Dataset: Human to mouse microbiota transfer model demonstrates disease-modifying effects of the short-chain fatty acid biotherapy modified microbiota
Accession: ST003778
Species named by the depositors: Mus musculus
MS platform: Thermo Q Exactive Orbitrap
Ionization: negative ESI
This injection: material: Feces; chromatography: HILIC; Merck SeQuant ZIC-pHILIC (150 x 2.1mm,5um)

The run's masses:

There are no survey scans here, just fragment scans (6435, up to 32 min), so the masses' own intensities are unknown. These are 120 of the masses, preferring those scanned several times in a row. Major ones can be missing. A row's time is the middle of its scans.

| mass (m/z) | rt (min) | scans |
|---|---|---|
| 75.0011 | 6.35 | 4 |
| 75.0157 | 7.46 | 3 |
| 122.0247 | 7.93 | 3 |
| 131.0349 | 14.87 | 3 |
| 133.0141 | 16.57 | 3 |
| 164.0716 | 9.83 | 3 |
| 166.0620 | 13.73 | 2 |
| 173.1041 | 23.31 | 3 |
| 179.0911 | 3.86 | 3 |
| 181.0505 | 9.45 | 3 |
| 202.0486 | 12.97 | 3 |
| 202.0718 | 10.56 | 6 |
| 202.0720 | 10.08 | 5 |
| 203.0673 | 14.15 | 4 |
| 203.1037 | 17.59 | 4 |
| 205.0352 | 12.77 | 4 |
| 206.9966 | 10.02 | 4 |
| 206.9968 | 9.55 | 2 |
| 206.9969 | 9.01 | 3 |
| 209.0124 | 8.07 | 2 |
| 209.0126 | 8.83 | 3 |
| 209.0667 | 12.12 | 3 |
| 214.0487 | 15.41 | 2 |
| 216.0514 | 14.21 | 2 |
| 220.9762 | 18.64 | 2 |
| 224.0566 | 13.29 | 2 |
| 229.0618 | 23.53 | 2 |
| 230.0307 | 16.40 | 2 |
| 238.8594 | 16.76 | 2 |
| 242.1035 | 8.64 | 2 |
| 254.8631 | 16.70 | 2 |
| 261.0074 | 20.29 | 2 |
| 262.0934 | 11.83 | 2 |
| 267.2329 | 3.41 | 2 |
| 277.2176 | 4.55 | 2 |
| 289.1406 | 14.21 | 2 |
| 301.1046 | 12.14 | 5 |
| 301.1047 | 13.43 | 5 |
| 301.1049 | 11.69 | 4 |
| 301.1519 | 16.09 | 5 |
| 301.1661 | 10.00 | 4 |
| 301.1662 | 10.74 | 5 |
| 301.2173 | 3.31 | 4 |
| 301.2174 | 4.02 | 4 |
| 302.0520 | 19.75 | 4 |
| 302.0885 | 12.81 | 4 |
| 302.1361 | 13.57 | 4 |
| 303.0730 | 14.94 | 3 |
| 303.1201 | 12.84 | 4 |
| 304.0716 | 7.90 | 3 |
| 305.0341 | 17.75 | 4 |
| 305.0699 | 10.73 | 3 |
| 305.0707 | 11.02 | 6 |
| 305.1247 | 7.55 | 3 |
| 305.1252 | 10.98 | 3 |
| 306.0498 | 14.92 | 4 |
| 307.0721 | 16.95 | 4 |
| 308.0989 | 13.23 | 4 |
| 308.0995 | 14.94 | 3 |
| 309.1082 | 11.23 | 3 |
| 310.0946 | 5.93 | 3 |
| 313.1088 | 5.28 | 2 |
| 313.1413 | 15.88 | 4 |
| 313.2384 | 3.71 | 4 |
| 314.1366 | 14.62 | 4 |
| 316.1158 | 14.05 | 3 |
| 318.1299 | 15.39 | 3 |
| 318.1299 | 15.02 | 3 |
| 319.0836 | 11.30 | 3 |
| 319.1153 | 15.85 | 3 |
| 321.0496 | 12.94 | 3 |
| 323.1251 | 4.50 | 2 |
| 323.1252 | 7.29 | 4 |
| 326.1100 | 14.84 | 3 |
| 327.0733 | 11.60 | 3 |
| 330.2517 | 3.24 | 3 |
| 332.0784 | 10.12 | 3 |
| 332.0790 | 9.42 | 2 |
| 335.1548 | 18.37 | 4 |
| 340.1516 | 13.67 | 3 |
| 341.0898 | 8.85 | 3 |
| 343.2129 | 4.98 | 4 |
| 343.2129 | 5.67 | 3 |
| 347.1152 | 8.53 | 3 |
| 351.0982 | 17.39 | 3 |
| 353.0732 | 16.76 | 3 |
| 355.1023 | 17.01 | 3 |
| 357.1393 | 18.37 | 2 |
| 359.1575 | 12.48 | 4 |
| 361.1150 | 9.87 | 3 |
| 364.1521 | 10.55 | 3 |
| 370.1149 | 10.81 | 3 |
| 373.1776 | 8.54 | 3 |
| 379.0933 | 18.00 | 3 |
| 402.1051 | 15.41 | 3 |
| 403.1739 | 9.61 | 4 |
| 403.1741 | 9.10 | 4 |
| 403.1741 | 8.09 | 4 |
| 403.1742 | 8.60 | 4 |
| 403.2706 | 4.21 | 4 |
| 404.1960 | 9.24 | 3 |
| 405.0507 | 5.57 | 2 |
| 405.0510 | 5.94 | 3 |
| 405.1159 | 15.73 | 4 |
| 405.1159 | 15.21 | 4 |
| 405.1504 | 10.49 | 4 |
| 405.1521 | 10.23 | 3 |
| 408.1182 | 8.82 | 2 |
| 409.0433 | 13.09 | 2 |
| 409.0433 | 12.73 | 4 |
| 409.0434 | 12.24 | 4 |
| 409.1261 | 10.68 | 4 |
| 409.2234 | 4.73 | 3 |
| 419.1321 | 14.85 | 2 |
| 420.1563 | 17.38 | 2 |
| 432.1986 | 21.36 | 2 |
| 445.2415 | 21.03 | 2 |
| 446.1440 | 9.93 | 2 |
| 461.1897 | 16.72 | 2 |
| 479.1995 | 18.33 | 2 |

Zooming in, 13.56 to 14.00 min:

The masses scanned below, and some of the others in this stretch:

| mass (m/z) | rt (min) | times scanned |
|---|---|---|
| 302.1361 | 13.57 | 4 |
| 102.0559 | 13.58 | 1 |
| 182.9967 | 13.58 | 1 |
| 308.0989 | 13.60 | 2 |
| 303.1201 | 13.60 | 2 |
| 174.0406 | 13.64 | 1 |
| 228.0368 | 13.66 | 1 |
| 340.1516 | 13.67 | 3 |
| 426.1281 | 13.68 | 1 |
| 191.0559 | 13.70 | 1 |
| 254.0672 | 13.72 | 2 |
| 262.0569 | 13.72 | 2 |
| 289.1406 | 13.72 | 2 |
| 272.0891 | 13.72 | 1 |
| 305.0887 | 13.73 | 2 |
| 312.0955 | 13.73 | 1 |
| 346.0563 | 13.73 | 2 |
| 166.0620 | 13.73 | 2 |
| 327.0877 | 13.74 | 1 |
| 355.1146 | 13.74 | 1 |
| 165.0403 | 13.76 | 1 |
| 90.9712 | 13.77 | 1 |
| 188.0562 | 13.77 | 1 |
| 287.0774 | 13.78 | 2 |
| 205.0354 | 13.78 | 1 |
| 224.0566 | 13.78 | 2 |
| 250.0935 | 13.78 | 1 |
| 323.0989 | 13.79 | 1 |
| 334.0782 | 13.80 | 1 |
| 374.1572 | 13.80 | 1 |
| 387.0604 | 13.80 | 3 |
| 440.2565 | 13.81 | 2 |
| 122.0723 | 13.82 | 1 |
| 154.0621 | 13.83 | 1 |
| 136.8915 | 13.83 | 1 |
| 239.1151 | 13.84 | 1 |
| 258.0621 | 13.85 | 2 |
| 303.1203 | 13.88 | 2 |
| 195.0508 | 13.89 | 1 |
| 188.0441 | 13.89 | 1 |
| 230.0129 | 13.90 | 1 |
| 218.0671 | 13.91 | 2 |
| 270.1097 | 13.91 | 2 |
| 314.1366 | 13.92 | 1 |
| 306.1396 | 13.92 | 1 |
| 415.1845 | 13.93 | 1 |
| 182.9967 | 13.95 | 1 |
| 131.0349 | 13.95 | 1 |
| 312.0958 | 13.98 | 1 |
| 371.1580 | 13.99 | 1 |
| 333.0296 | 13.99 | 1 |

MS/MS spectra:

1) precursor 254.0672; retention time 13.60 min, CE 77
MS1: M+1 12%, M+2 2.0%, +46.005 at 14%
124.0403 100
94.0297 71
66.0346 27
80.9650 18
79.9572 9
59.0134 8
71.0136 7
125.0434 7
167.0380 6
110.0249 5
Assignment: Likely formula C11H13NO6 ([M-H]-, ion C11H12NO6-).
Peak formulas, by exact mass: 59.0134 C2H3O2-; 66.0346 C4H4N-; 71.0136 C3H3O2-; 94.0297 C5H4NO-; 110.0249 C5H4NO2-; 124.0403 C6H6NO2-
Structure candidates for C11H13NO6 [M-H]-, most likely first: O=Cc1ccc(CO)n1C(CCC(=O)O)C(=O)O (in silico), p=0.19; 2-(3,4-dimethyl-2,5-dioxopyrrol-1-yl)pentanedioic acid, CC1=C(C)C(=O)N(C(CCC(=O)O)C(=O)O)C1=O, p=0.05; not listed, p=0.76

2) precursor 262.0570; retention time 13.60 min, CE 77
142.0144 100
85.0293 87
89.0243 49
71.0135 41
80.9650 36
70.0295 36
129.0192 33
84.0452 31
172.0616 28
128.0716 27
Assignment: The ion is C9H12NO8-.
Peak formulas, by exact mass: 70.0295 C3H4NO-; 71.0135 C3H3O2-; 84.0452 C4H6NO-; 85.0293 C4H5O2-; 89.0243 C3H5O3-; 128.0716 C6H10NO2-; 129.0192 C5H5O4-; 142.0144 C5H4NO4-; 172.0616 C7H10NO4-

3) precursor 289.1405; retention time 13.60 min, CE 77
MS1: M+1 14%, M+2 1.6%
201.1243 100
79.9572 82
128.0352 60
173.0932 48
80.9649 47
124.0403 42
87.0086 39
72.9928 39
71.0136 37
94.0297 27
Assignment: The ion is C12H21N2O6-.
Peak formulas, by exact mass: 71.0136 C3H3O2-; 72.9928 C2HO3-; 87.0086 C3H3O3-; 94.0297 C5H4NO-; 124.0403 C6H6NO2-; 128.0352 C5H6NO3-; 173.0932 C7H13N2O3-; 201.1243 C9H17N2O3-

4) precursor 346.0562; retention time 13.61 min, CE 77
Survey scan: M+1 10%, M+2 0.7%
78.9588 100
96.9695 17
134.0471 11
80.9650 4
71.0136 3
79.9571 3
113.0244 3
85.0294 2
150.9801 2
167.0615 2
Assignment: [M-H]- of adenosine 5'-monophosphate (C10H14N5O7P); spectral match. C1(n2cnc3c(N)ncnc32)OC(COP(=O)(O)O)C(O)C1O The spectrum does not separate it from 3'-AMP (Nc1ncnc2c1ncn2C1OC(CO)C(OP(=O)(O)O)C1O).
Peak formulas, by exact mass: 78.9588 O3P-; 96.9695 H2O4P-; 134.0471 C5H4N5-; 150.9801 C3H4O5P-

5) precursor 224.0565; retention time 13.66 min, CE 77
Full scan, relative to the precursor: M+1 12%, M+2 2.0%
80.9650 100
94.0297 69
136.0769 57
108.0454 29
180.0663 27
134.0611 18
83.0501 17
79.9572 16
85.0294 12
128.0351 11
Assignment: Likely formula C10H11NO5 ([M-H]-, ion C10H10NO5-).
Peak formulas, by exact mass: 83.0501 C5H7O-; 85.0294 C4H5O2-; 94.0297 C5H4NO-; 108.0454 C6H6NO-; 128.0351 C5H6NO3-; 134.0611 C8H8NO-; 136.0769 C8H10NO-; 180.0663 C9H10NO3-

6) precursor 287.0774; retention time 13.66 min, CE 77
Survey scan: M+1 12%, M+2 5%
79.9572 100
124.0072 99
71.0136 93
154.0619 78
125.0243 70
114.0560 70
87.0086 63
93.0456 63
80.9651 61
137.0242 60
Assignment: Neutral losses: C6H10O5 to 125.0243. Small ions: 154.0619 C6H8N3O2-, 125.0243 C6H5O3-, 114.0560 C5H8NO2-, 93.0456 C5H5N2-, 87.0086 C3H3O3-, 71.0136 C3H3O2-.

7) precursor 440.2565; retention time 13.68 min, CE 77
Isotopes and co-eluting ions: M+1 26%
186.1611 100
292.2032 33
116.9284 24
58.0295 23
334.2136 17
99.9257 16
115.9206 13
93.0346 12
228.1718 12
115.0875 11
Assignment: Small ions: 115.0875 C5H11N2O-, 93.0346 C6H5O-, 58.0295 C2H4NO-.

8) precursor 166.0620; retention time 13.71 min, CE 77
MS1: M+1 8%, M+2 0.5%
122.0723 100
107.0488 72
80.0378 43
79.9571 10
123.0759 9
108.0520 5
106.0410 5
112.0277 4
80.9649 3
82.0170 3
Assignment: Likely formula C7H9N3O2 ([M-H]-, ion C7H8N3O2-).
Peak formulas, by exact mass: 80.0378 C4H4N2-•; 106.0410 C5H4N3-; 107.0488 C5H5N3-•; 122.0723 C6H8N3-
Structure candidates for C7H9N3O2 [M-H]-, most likely first: Spinacine, O=C(O)C1Cc2[nH]cnc2CN1, p=0.14; not listed, p=0.86

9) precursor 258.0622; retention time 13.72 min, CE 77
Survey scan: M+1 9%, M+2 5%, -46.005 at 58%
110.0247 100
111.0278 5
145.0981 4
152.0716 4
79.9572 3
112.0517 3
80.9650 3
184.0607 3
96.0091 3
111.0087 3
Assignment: Ion formula probably C10H12NO7-.
Peak formulas, by exact mass: 110.0247 C5H4NO2-; 152.0716 C8H10NO2-

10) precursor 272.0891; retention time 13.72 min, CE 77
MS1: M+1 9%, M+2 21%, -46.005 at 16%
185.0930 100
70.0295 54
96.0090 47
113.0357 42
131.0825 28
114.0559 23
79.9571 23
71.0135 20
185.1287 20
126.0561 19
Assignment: Small ions: 131.0825 C5H11N2O2-, 126.0561 C6H8NO2-, 114.0559 C5H8NO2-, 113.0357 C4H5N2O2-, 96.0090 C4H2NO2-, 71.0135 C3H3O2-, 70.0295 C3H4NO-. Tentative formulas, best first: C10H14N3O6-, score 0.49.

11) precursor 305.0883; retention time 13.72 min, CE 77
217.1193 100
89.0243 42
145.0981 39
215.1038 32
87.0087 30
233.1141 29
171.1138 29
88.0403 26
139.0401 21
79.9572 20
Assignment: The ion is C12H17O9-. Another ion of the same compound would help confirm this. Much of the strong signal is not assigned to this ion. The spectrum may be mixed.

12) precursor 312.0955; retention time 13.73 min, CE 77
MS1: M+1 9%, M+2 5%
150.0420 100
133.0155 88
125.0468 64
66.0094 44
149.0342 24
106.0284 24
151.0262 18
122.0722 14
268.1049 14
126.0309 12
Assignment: Likely formula C11H15N5O6 ([M-H]-, ion C11H14N5O6-).
Peak formulas, by exact mass: 106.0284 C4H2N4-•; 122.0722 C6H8N3-; 125.0468 C4H5N4O-; 126.0309 C4H4N3O2-; 149.0342 C5H3N5O-•; 150.0420 C5H4N5O-; 151.0262 C5H3N4O2-; 268.1049 C10H14N5O4-

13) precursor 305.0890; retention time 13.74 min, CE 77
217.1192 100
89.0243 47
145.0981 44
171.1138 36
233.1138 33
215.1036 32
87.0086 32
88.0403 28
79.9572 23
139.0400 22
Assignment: Small ions: 171.1138 C8H15N2O2-, 145.0981 C6H13N2O2-, 139.0400 C7H7O3-, 89.0243 C3H5O3-, 88.0403 C3H6NO2-, 87.0086 C3H3O3-. The spectrum may be mixed.

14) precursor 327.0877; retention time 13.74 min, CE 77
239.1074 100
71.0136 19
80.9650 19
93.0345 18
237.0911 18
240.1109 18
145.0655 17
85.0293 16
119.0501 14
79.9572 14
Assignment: Likely formula C18H16O6 ([M-H]-, ion C18H15O6-). The spectrum may be mixed.
Peak formulas, by exact mass: 71.0136 C3H3O2-; 85.0293 C4H5O2-; 93.0345 C6H5O-; 119.0501 C8H7O-; 145.0655 C10H9O-; 237.0911 C16H13O2-; 239.1074 C16H15O2-
Structure candidates for C18H16O6 [M-H]-, most likely first: 2,4-bis(4-hydroxyphenyl)cyclobutane-1,3-dicarboxylic acid, O=C(O)C1C(c2ccc(O)cc2)C(C(=O)O)C1c1ccc(O)cc1, p=0.38; O=C(O)C1C(C(=O)O)C(c2ccc(O)cc2)C1c1ccc(O)cc1, p=0.06; 2,2-bis(4-hydroxyphenyl)cyclobutane-1,3-dicarboxylic acid, O=C(O)C1CC(C(=O)O)C1(c1ccc(O)cc1)c1ccc(O)cc1, p=0.05; not listed, p=0.51

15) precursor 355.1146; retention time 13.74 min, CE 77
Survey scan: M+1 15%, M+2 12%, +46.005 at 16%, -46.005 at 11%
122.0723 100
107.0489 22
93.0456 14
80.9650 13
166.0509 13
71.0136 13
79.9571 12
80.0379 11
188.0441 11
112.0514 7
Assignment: Elutes with scan 8, and together they fit one molecule, C7H9N3O2, as [M-H]- there and [2M+Na-2H]- here. Going by this scan only: Small ions: 122.0723 C6H8N3-, 112.0514 C4H6N3O-, 93.0456 C5H5N2-, 71.0136 C3H3O2-.

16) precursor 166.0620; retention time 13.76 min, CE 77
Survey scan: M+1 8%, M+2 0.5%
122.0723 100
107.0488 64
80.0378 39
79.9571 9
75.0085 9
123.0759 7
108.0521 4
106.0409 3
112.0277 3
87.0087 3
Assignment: Likely formula C7H9N3O2 ([M-H]-, ion C7H8N3O2-).
Peak formulas, by exact mass: 80.0378 C4H4N2-•; 107.0488 C5H5N3-•; 122.0723 C6H8N3-
Structure candidates for C7H9N3O2 [M-H]-, most likely first: Spinacine, O=C(O)C1Cc2[nH]cnc2CN1, p=0.14; not listed, p=0.86

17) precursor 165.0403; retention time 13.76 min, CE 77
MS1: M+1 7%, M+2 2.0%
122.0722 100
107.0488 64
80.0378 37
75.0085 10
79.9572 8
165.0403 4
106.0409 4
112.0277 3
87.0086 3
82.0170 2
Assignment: Ion formula probably C5H9O6-. Much of the strong signal is not assigned to this ion.

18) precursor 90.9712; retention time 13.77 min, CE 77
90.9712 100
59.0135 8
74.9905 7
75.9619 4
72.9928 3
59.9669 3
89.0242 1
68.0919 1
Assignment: Not annotated.

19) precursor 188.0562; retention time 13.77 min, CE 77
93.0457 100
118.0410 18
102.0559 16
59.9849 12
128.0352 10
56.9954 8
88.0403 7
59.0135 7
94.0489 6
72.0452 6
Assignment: Ion formula probably C7H10NO5-. Much of the strong signal is not assigned to this ion. The spectrum may be mixed.

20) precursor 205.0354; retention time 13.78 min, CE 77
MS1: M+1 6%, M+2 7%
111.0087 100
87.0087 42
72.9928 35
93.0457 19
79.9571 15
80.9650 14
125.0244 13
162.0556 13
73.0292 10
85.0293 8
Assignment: Likely formula C7H10O7 ([M-H]-, ion C7H9O7-). Likely class: Carboxylic acids and derivatives.
Peak formulas, by exact mass: 72.9928 C2HO3-; 73.0292 C3H5O2-; 85.0293 C4H5O2-; 87.0087 C3H3O3-; 111.0087 C5H3O3-; 125.0244 C6H5O3-
Structure candidates for C7H10O7 [M-H]-, most likely first: 2-hydroxy-2-(2-methoxy-2-oxoethyl)butanedioic acid, COC(=O)CC(O)(CC(=O)O)C(=O)O, p=0.15; 3-Hydroxy-3-(methoxycarbonyl)pentanedioic acid, COC(=O)C(O)(CC(=O)O)CC(=O)O, p=0.04; not listed, p=0.81

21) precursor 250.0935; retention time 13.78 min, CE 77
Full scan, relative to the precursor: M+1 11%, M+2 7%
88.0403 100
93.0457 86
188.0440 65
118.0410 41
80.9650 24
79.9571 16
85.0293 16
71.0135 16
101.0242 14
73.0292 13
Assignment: Likely formula C9H17NO7 ([M-H]-, ion C9H16NO7-).

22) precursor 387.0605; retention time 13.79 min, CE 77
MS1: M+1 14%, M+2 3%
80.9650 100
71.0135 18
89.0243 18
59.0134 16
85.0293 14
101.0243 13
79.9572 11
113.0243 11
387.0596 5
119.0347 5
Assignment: Likely formula C12H20O12S ([M-H]-, ion C12H19O12S-).
Peak formulas, by exact mass: 59.0134 C2H3O2-; 71.0135 C3H3O2-; 80.9650 HO3S-; 85.0293 C4H5O2-; 89.0243 C3H5O3-; 101.0243 C4H5O3-; 113.0243 C5H5O3-; 119.0347 C4H7O4-; 387.0596 C12H19O12S- precursor

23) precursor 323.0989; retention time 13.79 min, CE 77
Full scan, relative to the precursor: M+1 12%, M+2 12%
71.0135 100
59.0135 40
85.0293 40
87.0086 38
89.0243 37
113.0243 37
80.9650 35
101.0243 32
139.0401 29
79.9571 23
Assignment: Likely formula C12H20O10 ([M-H]-, ion C12H19O10-).
Peak formulas, by exact mass: 59.0135 C2H3O2-; 71.0135 C3H3O2-; 85.0293 C4H5O2-; 87.0086 C3H3O3-; 89.0243 C3H5O3-; 101.0243 C4H5O3-; 113.0243 C5H5O3-; 139.0401 C7H7O3-

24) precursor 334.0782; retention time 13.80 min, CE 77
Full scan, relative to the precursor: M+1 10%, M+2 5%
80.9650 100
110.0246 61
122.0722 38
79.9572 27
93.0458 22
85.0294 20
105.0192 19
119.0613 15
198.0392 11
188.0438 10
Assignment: Appears at about the same time as scan 12, and the two masses fit one molecule, C11H15N5O6, as [M-H]- there and [M+Na-2H]- here. That would make the ion C11H13N5NaO6-.
Peak formulas, by exact mass: 85.0294 C4H5O2-; 93.0458 C5H5N2-; 105.0192 C3H5O4-; 110.0246 C5H4NO2-; 119.0613 C7H7N2-; 122.0722 C6H8N3-; 188.0438 C7H7N3NaO2-; 198.0392 C7H5N5NaO-

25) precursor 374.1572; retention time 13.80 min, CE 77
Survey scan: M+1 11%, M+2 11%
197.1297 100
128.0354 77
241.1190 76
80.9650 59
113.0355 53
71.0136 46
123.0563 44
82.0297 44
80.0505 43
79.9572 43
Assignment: Small ions: 128.0354 C5H6NO3-, 123.0563 C6H7N2O-, 113.0355 C4H5N2O2-, 82.0297 C4H4NO-, 80.0505 C5H6N-, 71.0136 C3H3O2-. Tentative formulas, best first: C15H24N3O8-, score 0.17.

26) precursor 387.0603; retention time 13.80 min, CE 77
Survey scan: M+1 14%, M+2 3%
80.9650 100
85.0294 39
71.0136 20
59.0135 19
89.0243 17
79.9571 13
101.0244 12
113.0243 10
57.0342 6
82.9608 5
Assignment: Likely formula C12H20O12S ([M-H]-, ion C12H19O12S-).
Peak formulas, by exact mass: 57.0342 C3H5O-; 59.0135 C2H3O2-; 71.0136 C3H3O2-; 80.9650 HO3S-; 85.0294 C4H5O2-; 89.0243 C3H5O3-; 101.0244 C4H5O3-; 113.0243 C5H5O3-

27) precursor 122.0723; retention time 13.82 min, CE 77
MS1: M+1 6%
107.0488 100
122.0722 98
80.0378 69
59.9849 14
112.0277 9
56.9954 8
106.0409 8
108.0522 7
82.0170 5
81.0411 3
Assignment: Likely formula C6H9N3 ([M-H]-, ion C6H8N3-).
Peak formulas, by exact mass: 80.0378 C4H4N2-•; 106.0409 C5H4N3-; 107.0488 C5H5N3-•; 122.0722 C6H8N3- precursor
Structure candidates for C6H9N3 [M-H]-, most likely first: 2-(1H-imidazol-5-yl)-N-methylethanimine, CN=CCc1cnc[nH]1, p=0.39; not listed, p=0.61

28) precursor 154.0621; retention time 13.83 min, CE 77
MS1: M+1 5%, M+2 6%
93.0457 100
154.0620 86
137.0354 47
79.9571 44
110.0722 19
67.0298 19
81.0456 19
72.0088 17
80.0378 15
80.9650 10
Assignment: The ion is C6H8N3O2-. Likely class: Carboxylic acids and derivatives.
Peak formulas, by exact mass: 67.0298 C3H3N2-; 72.0088 C2H2NO2-; 80.0378 C4H4N2-•; 81.0456 C4H5N2-; 93.0457 C5H5N2-; 110.0722 C5H8N3-; 137.0354 C6H5N2O2-; 154.0620 C6H8N3O2- precursor

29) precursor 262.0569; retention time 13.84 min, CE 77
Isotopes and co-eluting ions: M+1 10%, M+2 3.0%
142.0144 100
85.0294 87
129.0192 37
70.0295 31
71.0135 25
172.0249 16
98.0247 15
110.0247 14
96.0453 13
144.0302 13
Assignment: Likely formula C9H13NO8 ([M-H]-, ion C9H12NO8-).
Peak formulas, by exact mass: 70.0295 C3H4NO-; 71.0135 C3H3O2-; 85.0294 C4H5O2-; 96.0453 C5H6NO-; 98.0247 C4H4NO2-; 110.0247 C5H4NO2-; 129.0192 C5H5O4-; 142.0144 C5H4NO4-; 144.0302 C5H6NO4-; 172.0249 C6H6NO5-

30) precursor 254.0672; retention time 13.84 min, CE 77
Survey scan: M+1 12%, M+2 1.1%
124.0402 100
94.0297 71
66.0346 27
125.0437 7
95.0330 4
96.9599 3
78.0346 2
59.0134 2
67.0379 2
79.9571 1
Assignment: Likely formula C11H13NO6 ([M-H]-, ion C11H12NO6-).
Peak formulas, by exact mass: 66.0346 C4H4N-; 94.0297 C5H4NO-; 124.0402 C6H6NO2-
Structure candidates for C11H13NO6 [M-H]-, most likely first: O=Cc1ccc(CO)n1C(CCC(=O)O)C(=O)O (in silico), p=0.19; 2-(3-hydroxy-2-methyl-4-oxo-1-pyridinyl)pentanedioic acid, Cc1c(O)c(=O)ccn1C(CCC(=O)O)C(=O)O, p=0.03; not listed, p=0.78

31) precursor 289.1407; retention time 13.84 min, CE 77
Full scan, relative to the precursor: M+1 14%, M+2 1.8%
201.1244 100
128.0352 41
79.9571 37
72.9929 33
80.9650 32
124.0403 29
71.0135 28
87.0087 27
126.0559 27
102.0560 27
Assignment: The ion is C12H21N2O6-.
Peak formulas, by exact mass: 71.0135 C3H3O2-; 72.9929 C2HO3-; 87.0087 C3H3O3-; 102.0560 C4H8NO2-; 124.0403 C6H6NO2-; 126.0559 C6H8NO2-; 128.0352 C5H6NO3-; 201.1244 C9H17N2O3-

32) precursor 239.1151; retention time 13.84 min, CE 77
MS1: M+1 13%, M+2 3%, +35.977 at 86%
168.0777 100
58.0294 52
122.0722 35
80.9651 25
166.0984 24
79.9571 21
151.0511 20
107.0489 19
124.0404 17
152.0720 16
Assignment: Tentatively Anserine, Cn1cncc1CC(NC(=O)CCN)C(=O)O (C10H16N4O3, [M-H]-).
Peak formulas, by exact mass: 58.0294 C2H4NO-; 107.0489 C5H5N3-•; 122.0722 C6H8N3-; 124.0404 C6H6NO2-; 151.0511 C7H7N2O2-; 152.0720 C8H10NO2-; 166.0984 C8H12N3O-; 168.0777 C7H10N3O2-
Structure candidates for C10H16N4O3 [M-H]-, most likely first: Anserine, Cn1cncc1CC(NC(=O)CCN)C(=O)O, p=0.63; Balenine, Cn1cnc(CC(NC(=O)CCN)C(=O)O)c1, p=0.22; Cn1cnc(CC(N)C(=O)OC(=O)CCN)c1, p=0.05; not listed, p=0.10

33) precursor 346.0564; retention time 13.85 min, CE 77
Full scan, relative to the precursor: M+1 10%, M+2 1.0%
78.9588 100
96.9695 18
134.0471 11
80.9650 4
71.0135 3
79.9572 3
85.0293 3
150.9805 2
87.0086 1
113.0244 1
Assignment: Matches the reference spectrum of adenosine 5'-monophosphate. Formula C10H14N5O7P, ion [M-H]-, structure Nc1ncnc2c1ncn2C1OC(COP(=O)(O)O)C(O)C1O. Ambiguous: 3'-AMP (Nc1ncnc2c1ncn2C1OC(CO)C(OP(=O)(O)O)C1O) fits too.
Peak formulas, by exact mass: 78.9588 O3P-; 96.9695 H2O4P-; 134.0471 C5H4N5-

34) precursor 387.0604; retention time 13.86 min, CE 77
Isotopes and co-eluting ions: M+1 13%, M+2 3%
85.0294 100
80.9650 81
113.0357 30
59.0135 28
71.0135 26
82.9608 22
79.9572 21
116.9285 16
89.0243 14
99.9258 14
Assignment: Likely formula C12H20O12S ([M-H]-, ion C12H19O12S-).
Peak formulas, by exact mass: 59.0135 C2H3O2-; 71.0135 C3H3O2-; 80.9650 HO3S-; 85.0294 C4H5O2-; 89.0243 C3H5O3-

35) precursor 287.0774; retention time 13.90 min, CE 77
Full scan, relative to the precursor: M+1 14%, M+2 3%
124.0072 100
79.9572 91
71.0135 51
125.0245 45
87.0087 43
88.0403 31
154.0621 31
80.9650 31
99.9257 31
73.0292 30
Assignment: Neutral losses: C6H10O5 to 125.0245. Small ions: 154.0621 C6H8N3O2-, 125.0245 C6H5O3-, 88.0403 C3H6NO2-, 87.0087 C3H3O3-, 73.0292 C3H5O2-, 71.0135 C3H3O2-.

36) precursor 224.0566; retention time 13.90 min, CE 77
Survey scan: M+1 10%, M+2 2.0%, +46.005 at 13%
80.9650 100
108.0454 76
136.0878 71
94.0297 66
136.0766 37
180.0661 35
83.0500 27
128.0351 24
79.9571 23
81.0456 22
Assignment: Likely formula C10H11NO5 ([M-H]-, ion C10H10NO5-).
Peak formulas, by exact mass: 83.0500 C5H7O-; 94.0297 C5H4NO-; 108.0454 C6H6NO-; 128.0351 C5H6NO3-; 136.0766 C8H10NO-; 180.0661 C9H10NO3-

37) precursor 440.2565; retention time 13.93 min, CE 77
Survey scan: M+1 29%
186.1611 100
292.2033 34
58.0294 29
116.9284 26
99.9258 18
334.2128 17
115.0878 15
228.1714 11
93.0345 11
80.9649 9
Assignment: Small ions: 115.0878 C5H11N2O-, 93.0345 C6H5O-, 58.0294 C2H4NO-.

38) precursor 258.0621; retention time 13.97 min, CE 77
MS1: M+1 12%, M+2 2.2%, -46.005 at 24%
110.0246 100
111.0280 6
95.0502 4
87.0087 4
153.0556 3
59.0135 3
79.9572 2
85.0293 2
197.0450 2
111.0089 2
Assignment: Ion formula probably C10H12NO7-.
Peak formulas, by exact mass: 95.0502 C6H7O-; 110.0246 C5H4NO2-

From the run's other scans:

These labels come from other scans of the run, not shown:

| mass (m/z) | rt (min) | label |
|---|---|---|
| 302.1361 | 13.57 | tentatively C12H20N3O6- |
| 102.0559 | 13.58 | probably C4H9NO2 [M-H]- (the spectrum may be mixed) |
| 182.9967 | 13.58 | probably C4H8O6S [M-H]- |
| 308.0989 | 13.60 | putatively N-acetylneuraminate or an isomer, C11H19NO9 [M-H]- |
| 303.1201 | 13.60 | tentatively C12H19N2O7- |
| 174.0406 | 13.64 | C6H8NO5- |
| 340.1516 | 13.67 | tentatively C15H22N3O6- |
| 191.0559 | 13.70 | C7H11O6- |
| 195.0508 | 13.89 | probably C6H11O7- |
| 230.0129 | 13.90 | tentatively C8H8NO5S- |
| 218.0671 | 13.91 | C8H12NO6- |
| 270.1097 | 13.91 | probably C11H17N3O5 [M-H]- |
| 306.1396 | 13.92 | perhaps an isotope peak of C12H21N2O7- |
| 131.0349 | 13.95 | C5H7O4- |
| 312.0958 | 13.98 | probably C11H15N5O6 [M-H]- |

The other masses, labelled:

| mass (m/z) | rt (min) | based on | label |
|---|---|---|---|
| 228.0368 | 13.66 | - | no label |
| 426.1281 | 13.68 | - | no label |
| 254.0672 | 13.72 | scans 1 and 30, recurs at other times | probably C11H13NO6 [M-H]- (perhaps background, or a peak's tail) |
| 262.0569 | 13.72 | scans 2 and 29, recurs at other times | probably C9H13NO8 [M-H]- (perhaps background, or a peak's tail) |
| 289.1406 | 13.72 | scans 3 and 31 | C12H21N2O6- |
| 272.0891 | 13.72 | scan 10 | no label |
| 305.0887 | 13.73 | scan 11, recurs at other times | probably C12H17O9- (the spectrum may be mixed) (perhaps background, or a peak's tail) |
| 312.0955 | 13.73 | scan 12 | probably C11H15N5O6 [M-H]- |
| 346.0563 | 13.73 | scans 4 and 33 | putatively adenosine 5'-monophosphate or an isomer, C10H14N5O7P [M-H]- |
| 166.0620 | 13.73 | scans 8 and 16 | probably C7H9N3O2 [M-H]- |
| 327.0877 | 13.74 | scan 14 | probably C18H16O6 [M-H]- (the spectrum may be mixed) |
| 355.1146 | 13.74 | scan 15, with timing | probably [2M+Na-2H]- of the molecule that gives 166.0620 (C7H9N3O2) |
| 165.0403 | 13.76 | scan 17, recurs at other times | tentatively C5H9O6- (the spectrum may be mixed) (perhaps background, or a peak's tail) |
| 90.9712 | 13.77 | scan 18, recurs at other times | no label (perhaps background, or a peak's tail) |
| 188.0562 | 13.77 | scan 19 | tentatively C7H10NO5- (the spectrum may be mixed) |
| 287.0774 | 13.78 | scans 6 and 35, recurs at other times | no label (perhaps background, or a peak's tail) |
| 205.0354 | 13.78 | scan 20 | probably C7H10O7 [M-H]- |
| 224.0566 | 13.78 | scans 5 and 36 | probably C10H11NO5 [M-H]- |
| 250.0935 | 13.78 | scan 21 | probably C9H17NO7 [M-H]- |
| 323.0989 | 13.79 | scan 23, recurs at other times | probably C12H20O10 [M-H]- (perhaps background, or a peak's tail) |
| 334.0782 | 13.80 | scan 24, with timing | probably [M+Na-2H]- of the molecule that gives 312.0955 (C11H15N5O6) |
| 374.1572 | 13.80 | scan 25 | no label |
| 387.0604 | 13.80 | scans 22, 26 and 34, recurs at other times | probably C12H20O12S [M-H]- (perhaps background, or a peak's tail) |
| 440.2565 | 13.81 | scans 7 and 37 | no label |
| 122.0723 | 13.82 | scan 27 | probably C6H9N3 [M-H]- |
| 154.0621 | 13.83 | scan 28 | C6H8N3O2- |
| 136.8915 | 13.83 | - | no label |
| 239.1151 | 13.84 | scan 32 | tentatively Anserine, C10H16N4O3 [M-H]- |
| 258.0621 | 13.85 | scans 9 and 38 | tentatively C10H12NO7- |
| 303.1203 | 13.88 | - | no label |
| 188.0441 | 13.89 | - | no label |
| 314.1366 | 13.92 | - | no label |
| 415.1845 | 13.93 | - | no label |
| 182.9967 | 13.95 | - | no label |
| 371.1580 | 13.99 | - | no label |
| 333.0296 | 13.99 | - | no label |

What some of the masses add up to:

- At 13.73 min, 2 masses probably come from one molecule, C11H15N5O6: 312.0955 [M-H]- and 334.0782 [M+Na-2H]-.
- At 13.73 min, 2 masses probably come from one molecule, C7H9N3O2: 166.0620 [M-H]- and 355.1146 [2M+Na-2H]-.